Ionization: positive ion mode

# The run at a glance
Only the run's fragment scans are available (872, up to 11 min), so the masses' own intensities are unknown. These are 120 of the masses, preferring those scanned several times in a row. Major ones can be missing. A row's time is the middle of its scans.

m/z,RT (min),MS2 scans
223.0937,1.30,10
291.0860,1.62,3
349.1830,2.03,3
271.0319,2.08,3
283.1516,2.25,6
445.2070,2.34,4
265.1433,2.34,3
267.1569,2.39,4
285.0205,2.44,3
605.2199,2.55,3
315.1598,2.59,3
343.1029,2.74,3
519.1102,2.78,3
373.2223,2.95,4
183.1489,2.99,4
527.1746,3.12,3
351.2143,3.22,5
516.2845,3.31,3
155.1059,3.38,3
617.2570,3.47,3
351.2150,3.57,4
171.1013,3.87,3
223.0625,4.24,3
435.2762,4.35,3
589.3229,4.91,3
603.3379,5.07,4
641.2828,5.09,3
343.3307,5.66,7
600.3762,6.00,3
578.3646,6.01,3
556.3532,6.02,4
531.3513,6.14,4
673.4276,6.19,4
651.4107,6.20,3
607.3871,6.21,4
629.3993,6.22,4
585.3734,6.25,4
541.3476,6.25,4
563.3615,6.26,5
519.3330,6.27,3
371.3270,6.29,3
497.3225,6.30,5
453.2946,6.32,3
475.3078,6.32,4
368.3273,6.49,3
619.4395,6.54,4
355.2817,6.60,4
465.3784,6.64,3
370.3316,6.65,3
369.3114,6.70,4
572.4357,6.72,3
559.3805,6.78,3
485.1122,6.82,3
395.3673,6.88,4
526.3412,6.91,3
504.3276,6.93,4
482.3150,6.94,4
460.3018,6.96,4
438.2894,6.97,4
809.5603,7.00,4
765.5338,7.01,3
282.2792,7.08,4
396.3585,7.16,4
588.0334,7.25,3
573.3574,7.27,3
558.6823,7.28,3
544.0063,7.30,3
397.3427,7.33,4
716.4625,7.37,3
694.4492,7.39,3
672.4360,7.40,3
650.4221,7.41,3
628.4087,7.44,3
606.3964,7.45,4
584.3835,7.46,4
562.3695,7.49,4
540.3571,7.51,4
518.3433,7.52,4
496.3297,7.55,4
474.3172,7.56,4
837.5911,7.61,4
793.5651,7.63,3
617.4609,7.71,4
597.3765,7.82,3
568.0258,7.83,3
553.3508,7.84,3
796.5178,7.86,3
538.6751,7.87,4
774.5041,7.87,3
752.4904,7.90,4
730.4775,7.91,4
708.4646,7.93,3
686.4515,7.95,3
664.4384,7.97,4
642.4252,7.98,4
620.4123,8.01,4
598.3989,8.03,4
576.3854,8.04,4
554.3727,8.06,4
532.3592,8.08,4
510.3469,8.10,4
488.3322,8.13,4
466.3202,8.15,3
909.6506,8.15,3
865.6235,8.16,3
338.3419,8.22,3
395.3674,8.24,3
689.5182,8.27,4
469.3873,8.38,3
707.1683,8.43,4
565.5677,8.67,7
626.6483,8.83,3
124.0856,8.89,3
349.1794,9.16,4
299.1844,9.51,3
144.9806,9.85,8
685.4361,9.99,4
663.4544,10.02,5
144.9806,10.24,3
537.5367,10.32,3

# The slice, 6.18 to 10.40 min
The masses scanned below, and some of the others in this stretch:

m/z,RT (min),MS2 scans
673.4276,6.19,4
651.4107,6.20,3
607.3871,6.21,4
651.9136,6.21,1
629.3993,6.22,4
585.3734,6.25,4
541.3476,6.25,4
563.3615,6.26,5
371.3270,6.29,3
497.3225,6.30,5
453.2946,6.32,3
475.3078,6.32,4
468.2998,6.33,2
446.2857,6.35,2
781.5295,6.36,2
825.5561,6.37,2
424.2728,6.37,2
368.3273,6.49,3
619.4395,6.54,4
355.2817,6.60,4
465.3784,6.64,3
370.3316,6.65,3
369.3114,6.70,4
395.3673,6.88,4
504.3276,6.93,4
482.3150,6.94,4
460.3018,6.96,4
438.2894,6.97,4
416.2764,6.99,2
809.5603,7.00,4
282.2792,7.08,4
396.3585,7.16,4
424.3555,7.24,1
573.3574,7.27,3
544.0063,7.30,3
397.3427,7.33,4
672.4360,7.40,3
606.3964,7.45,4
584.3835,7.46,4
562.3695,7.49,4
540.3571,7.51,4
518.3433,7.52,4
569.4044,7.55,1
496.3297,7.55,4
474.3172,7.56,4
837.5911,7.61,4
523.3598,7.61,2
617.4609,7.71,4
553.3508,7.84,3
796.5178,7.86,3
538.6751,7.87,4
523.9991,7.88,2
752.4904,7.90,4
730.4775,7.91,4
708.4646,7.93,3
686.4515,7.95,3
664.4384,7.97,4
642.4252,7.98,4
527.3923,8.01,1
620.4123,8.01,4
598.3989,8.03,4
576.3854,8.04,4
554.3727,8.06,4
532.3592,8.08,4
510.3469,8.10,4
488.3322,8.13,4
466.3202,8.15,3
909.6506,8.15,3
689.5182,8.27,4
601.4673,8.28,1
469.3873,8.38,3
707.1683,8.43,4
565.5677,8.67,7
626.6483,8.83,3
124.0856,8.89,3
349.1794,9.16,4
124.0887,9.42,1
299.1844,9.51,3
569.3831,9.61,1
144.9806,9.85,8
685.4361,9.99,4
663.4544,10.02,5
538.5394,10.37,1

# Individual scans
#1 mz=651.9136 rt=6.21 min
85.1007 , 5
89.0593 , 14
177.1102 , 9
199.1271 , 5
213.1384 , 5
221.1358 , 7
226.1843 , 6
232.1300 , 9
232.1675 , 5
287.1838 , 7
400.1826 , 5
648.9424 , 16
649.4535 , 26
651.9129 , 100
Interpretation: By mass alone: 89.0593 C4H9O2+, 85.1007 C6H13+. Commonly read as 89.0593 (polyethylene glycol unit), though other structures fit.

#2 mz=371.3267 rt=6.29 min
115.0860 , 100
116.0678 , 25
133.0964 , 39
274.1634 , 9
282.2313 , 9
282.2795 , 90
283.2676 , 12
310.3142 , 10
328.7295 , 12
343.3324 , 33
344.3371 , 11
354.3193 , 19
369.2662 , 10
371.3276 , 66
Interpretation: Ion formula probably C21H43N2O3+. This scan alone may not settle the call. Confidence 0.81.
Peak assignments:
- 115.0860 C5H11N2O+
- 133.0964 C5H13N2O2+
- 282.2795 C18H36NO+ (C3H7NO2 lost)
- 343.3324 C20H43N2O2+ (CO lost)
- 371.3276 precursor

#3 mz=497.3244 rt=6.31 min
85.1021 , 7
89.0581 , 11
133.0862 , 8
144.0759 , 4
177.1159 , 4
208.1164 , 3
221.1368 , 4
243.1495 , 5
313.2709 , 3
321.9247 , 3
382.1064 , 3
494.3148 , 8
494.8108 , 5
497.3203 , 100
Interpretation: By mass alone: 144.0759 C5H10N3O2+, 133.0862 C6H13O3+. Commonly read as 133.0862 (polyethylene glycol unit), though other structures fit.

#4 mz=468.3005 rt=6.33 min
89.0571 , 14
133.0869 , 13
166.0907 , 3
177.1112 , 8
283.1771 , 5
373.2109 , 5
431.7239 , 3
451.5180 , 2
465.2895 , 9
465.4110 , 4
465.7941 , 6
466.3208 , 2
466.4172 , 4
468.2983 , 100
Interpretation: Unknown.

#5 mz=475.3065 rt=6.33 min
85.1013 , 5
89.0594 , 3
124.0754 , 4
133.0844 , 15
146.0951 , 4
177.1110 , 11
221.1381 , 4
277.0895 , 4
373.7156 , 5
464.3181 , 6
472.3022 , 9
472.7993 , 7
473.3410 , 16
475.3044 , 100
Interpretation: By mass alone: 124.0754 C7H10NO+, 89.0594 C4H9O2+, 85.1013 C6H13+. Commonly read as 89.0594 (polyethylene glycol unit), though other structures fit.

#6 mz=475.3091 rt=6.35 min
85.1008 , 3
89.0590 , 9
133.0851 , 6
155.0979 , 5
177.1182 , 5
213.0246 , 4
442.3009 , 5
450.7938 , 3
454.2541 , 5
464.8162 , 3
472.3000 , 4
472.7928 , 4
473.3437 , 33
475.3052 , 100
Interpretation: By mass alone: 89.0590 C4H9O2+, 85.1008 C6H13+. Commonly read as 89.0590 (polyethylene glycol unit), though other structures fit.

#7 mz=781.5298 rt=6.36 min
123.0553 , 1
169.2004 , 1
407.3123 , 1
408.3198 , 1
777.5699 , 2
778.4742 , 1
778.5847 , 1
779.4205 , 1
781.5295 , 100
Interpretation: Ion formula probably C38H78NaO14+. Another ion of the same compound would help confirm this.

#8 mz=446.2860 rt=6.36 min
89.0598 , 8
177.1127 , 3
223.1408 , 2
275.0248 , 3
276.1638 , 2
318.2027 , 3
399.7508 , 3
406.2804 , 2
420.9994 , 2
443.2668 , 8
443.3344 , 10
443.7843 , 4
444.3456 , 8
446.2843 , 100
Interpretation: By mass alone: 89.0598 C4H9O2+. Commonly read as 89.0598 (polyethylene glycol unit), though other structures fit.

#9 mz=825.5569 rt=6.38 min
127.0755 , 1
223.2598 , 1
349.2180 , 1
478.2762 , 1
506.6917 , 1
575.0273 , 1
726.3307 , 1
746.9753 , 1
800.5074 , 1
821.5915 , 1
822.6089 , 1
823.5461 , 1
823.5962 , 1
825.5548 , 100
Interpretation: Ion formula probably C40H82NaO15+. Another ion of the same compound would help confirm this.

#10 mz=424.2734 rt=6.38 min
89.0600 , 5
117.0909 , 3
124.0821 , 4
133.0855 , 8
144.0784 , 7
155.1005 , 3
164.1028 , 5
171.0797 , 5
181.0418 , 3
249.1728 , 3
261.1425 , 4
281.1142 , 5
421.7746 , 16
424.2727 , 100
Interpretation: By mass alone: 133.0855 C6H13O3+, 117.0909 C6H13O2+, 89.0600 C4H9O2+. Commonly read as 133.0855 (polyethylene glycol unit), 89.0600 (polyethylene glycol unit), though other structures fit.

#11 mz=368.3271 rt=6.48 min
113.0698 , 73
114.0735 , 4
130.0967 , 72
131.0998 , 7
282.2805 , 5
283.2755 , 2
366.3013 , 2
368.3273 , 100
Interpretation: Ion formula probably C21H42N3O2+. Another ion of the same compound would help confirm this. Confidence 0.84.
Peak assignments:
- 113.0698 C5H9N2O+
- 130.0967 C5H12N3O+
- 368.3273 precursor

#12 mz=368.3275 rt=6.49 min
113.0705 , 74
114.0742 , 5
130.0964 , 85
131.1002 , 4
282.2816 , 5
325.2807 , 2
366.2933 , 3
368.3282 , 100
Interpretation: Ion formula probably C21H42N3O2+. Another ion of the same compound would help confirm this. Confidence 0.73.
Peak assignments:
- 113.0705 C5H9N2O+
- 130.0964 C5H12N3O+
- 368.3282 precursor

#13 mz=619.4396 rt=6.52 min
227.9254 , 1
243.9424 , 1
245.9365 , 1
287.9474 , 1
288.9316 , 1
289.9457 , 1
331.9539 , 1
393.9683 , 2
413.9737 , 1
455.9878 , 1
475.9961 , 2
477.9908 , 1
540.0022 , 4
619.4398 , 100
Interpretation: Ion formula probably C31H64NaO10+. Another ion of the same compound would help confirm this.

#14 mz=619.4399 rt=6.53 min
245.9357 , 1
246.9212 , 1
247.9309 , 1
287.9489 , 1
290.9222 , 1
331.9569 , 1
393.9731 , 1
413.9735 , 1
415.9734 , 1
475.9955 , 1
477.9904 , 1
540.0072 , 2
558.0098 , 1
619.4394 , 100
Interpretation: Composition C31H64NaO10+; not identified further. Another ion of the same compound would help confirm this.

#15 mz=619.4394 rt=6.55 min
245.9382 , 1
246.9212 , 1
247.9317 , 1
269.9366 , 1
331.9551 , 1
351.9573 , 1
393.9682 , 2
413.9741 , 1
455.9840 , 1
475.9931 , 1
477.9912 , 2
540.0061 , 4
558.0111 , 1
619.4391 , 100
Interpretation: Ion formula probably C31H64NaO10+. Another ion of the same compound would help confirm this.

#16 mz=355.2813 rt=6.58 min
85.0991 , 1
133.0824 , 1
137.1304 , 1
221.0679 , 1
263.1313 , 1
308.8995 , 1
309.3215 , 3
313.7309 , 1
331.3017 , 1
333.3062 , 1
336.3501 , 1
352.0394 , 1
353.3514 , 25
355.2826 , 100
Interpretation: Composition C19H40NaO4+; not identified further. Another ion of the same compound would help confirm this.

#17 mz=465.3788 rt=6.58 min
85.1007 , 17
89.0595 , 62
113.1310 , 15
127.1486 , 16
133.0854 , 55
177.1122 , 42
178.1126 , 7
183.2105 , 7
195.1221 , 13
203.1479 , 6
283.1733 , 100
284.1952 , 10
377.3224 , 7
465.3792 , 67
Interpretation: Ion C25H53O7+, likely [M+H]+ of C25H52O7; structure open. Confidence 0.94.
Possible structures for C25H52O7 [M+H]+ (probability):
- CCCCCCCCCCCCCOCCOCCOCCOCCOCCOCCO: 0.34
- CC(C)CCCCCCCCCCOCCOCCOCCOCCOCCOCCO: 0.13
- other: 0.53
Peak assignments:
- 85.1007 C6H13+
- 127.1486 C9H19+
- 183.2105 C13H27+
- 195.1221 C8H19O5+
- 465.3792 precursor

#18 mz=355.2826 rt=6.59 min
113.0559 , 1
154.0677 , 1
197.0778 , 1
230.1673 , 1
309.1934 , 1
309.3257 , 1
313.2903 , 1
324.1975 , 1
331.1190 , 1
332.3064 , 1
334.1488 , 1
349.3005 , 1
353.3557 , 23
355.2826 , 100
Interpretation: Ion formula probably C21H39O4+. This scan alone may not settle the call.

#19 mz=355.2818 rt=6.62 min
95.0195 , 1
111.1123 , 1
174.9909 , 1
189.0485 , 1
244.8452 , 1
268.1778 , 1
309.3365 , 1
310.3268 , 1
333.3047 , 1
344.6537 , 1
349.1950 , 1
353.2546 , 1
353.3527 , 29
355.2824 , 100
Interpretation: Composition C19H40NaO4+; not identified further. Another ion of the same compound would help confirm this.

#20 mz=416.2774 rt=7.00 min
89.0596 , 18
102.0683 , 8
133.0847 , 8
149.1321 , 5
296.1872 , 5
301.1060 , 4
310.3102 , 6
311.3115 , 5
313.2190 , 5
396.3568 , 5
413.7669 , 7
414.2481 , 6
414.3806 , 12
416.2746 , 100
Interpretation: By mass alone: 149.1321 C11H17+, 89.0596 C4H9O2+. Commonly read as 89.0596 (polyethylene glycol unit), though other structures fit.

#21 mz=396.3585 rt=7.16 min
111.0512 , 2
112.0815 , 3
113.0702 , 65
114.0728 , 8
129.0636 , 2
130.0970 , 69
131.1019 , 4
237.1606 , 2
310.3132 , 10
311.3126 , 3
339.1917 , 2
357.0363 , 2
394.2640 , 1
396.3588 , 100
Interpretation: Ion formula probably C23H46N3O2+. This scan alone may not settle the call. Confidence 0.79.
Peak assignments:
- 113.0702 C5H9N2O+
- 130.0970 C5H12N3O+
- 396.3588 precursor

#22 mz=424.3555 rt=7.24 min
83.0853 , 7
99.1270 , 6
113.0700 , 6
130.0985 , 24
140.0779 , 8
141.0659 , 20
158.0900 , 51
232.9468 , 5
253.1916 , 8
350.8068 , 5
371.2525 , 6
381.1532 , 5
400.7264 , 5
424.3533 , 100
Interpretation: Ion formula probably C24H46N3O3+. This scan alone may not settle the call.

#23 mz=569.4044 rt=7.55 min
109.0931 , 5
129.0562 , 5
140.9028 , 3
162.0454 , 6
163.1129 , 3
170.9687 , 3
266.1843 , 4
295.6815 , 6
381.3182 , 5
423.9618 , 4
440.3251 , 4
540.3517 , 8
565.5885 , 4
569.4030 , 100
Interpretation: Ion formula probably C30H58NaO8+. This scan alone may not settle the call.

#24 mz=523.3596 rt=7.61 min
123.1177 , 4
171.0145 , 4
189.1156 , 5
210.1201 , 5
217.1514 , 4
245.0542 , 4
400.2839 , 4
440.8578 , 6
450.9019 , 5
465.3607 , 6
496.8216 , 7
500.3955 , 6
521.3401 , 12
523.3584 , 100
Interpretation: Ion formula probably C28H52NaO7+. This scan alone may not settle the call.

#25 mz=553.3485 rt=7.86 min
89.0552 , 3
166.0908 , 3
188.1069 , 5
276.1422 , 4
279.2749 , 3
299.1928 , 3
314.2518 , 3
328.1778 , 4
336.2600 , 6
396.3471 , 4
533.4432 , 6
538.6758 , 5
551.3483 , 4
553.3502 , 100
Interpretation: Ion formula probably C32H50NaO6+. This scan alone may not settle the call.

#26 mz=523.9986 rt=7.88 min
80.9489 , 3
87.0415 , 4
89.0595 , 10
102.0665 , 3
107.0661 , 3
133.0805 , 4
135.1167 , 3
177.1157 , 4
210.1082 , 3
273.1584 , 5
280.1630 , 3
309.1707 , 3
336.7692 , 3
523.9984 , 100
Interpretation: By mass alone: 135.1167 C10H15+, 89.0595 C4H9O2+. Commonly read as 89.0595 (polyethylene glycol unit), though other structures fit.

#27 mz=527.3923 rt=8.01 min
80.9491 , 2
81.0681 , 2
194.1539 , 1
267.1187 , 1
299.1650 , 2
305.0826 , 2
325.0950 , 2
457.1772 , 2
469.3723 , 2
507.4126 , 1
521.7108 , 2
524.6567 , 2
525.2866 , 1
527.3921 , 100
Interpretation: Ion formula probably C28H56NaO7+. Another ion of the same compound would help confirm this.

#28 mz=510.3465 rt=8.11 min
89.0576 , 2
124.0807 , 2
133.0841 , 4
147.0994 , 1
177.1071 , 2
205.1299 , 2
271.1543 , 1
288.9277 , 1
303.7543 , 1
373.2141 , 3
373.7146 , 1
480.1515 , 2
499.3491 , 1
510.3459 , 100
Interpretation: Ion formula probably C25H54NO5P2+. This scan alone may not settle the call.

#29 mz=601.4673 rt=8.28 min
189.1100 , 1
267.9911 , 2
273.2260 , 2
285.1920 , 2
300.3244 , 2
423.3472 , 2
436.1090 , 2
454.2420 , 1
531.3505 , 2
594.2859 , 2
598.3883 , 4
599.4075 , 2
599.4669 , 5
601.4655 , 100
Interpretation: Ion formula probably C32H66NaO8+. Another ion of the same compound would help confirm this.

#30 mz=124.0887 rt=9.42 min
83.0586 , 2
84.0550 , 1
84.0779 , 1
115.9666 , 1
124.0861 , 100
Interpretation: Ion formula probably C6H10N3+.

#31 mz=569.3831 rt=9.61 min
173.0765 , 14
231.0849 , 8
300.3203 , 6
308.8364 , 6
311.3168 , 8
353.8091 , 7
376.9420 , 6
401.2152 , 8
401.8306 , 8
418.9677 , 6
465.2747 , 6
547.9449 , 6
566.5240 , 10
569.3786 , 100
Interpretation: Ion formula probably C33H54NaO6+. Another ion of the same compound would help confirm this.

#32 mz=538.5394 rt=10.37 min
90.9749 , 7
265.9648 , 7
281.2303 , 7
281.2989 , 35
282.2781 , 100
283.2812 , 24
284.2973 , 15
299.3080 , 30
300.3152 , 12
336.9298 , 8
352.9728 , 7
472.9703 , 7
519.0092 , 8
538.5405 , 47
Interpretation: Ion formula probably C34H69N2O2+. The selected precursor is its M+1 isotope peak.

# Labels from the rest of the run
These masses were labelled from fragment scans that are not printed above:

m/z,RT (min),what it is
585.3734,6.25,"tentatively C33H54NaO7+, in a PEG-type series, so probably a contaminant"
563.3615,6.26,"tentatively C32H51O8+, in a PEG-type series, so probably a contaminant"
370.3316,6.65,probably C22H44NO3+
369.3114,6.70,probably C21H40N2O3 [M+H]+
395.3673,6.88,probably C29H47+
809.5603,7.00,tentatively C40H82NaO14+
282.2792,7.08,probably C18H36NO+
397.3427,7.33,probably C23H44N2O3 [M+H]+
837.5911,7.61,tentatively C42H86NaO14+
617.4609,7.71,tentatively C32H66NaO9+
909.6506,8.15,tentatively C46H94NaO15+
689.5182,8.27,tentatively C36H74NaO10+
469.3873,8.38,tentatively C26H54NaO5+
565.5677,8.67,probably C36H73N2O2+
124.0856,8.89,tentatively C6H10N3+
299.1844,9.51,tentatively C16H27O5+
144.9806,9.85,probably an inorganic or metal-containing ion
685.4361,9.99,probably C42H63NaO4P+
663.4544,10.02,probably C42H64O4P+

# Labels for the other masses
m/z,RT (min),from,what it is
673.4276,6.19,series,"likely a PEG-type polymer or detergent, one of a series 44.026 Da apart in neutral mass"
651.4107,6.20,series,"likely a PEG-type polymer or detergent, one of a series 44.026 Da apart in neutral mass"
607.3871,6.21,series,"likely a PEG-type polymer or detergent, one of a series 44.026 Da apart in neutral mass"
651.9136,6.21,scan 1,unlabelled
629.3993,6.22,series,"likely a PEG-type polymer or detergent, one of a series 44.026 Da apart in neutral mass"
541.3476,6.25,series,"likely a PEG-type polymer or detergent, one of a series 44.026 Da apart in neutral mass"
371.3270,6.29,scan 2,tentatively C21H43N2O3+
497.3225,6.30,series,"likely a PEG-type polymer or detergent, one of a series 44.026 Da apart in neutral mass"
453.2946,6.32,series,"likely a PEG-type polymer or detergent, one of a series 44.026 Da apart in neutral mass"
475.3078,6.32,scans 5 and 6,unlabelled
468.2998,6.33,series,"likely a PEG-type polymer or detergent, one of a series 44.026 Da apart in neutral mass"
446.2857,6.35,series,"likely a PEG-type polymer or detergent, one of a series 44.026 Da apart in neutral mass"
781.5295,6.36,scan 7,tentatively C38H78NaO14+
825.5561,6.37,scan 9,tentatively C40H82NaO15+
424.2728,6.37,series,"likely a PEG-type polymer or detergent, one of a series 44.026 Da apart in neutral mass"
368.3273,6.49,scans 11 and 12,tentatively C21H42N3O2+
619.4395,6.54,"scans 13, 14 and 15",tentatively C31H64NaO10+
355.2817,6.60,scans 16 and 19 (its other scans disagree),probably C19H40NaO4+
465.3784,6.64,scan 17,"probably C25H52O7 [M+H]+, in a PEG-type series, so probably a contaminant"
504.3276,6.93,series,"likely a PEG-type polymer or detergent, one of a series 44.026 Da apart in neutral mass"
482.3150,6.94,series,"likely a PEG-type polymer or detergent, one of a series 44.026 Da apart in neutral mass"
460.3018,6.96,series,"likely a PEG-type polymer or detergent, one of a series 44.026 Da apart in neutral mass"
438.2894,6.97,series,"likely a PEG-type polymer or detergent, one of a series 44.026 Da apart in neutral mass"
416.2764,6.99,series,"likely a PEG-type polymer or detergent, one of a series 44.026 Da apart in neutral mass"
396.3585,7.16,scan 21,tentatively C23H46N3O2+
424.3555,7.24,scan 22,tentatively C24H46N3O3+
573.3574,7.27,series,"likely a PEG-type polymer or detergent, one of a series 44.026 Da apart in neutral mass"
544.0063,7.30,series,"likely a PEG-type polymer or detergent, one of a series 44.026 Da apart in neutral mass"
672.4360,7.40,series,"likely a PEG-type polymer or detergent, one of a series 44.026 Da apart in neutral mass"
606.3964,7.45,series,"likely a PEG-type polymer or detergent, one of a series 44.026 Da apart in neutral mass"
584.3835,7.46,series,"likely a PEG-type polymer or detergent, one of a series 44.026 Da apart in neutral mass"
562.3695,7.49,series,"likely a PEG-type polymer or detergent, one of a series 44.026 Da apart in neutral mass"
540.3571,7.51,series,"likely a PEG-type polymer or detergent, one of a series 44.026 Da apart in neutral mass"
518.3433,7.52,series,"likely a PEG-type polymer or detergent, one of a series 44.026 Da apart in neutral mass"
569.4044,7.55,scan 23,tentatively C30H58NaO8+
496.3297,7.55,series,"likely a PEG-type polymer or detergent, one of a series 44.026 Da apart in neutral mass"
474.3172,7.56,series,"likely a PEG-type polymer or detergent, one of a series 44.026 Da apart in neutral mass"
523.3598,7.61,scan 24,tentatively C28H52NaO7+
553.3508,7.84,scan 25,"tentatively C32H50NaO6+, in a PEG-type series, so probably a contaminant"
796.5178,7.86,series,"likely a PEG-type polymer or detergent, one of a series 44.026 Da apart in neutral mass"
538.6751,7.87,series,"likely a PEG-type polymer or detergent, one of a series 44.026 Da apart in neutral mass"
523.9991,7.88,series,"likely a PEG-type polymer or detergent, one of a series 44.026 Da apart in neutral mass"
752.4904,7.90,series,"likely a PEG-type polymer or detergent, one of a series 44.026 Da apart in neutral mass"
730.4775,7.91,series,"likely a PEG-type polymer or detergent, one of a series 44.026 Da apart in neutral mass"
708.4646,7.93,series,"likely a PEG-type polymer or detergent, one of a series 44.026 Da apart in neutral mass"
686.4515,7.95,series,"likely a PEG-type polymer or detergent, one of a series 44.026 Da apart in neutral mass"
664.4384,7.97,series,"likely a PEG-type polymer or detergent, one of a series 44.026 Da apart in neutral mass"
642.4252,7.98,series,"likely a PEG-type polymer or detergent, one of a series 44.026 Da apart in neutral mass"
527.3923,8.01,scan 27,tentatively C28H56NaO7+
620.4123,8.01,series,"likely a PEG-type polymer or detergent, one of a series 44.026 Da apart in neutral mass"
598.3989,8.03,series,"likely a PEG-type polymer or detergent, one of a series 44.026 Da apart in neutral mass"
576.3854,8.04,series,"likely a PEG-type polymer or detergent, one of a series 44.026 Da apart in neutral mass"
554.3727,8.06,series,"likely a PEG-type polymer or detergent, one of a series 44.026 Da apart in neutral mass"
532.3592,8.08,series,"likely a PEG-type polymer or detergent, one of a series 44.026 Da apart in neutral mass"
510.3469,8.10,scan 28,"tentatively C25H54NO5P2+, in a PEG-type series, so probably a contaminant"
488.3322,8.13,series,"likely a PEG-type polymer or detergent, one of a series 44.026 Da apart in neutral mass"
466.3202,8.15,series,"likely a PEG-type polymer or detergent, one of a series 44.026 Da apart in neutral mass"
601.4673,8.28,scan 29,tentatively C32H66NaO8+
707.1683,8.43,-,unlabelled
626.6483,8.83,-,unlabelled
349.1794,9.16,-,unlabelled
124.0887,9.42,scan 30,tentatively C6H10N3+
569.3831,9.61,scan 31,tentatively C33H54NaO6+
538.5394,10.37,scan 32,perhaps an isotope peak of C34H69N2O2+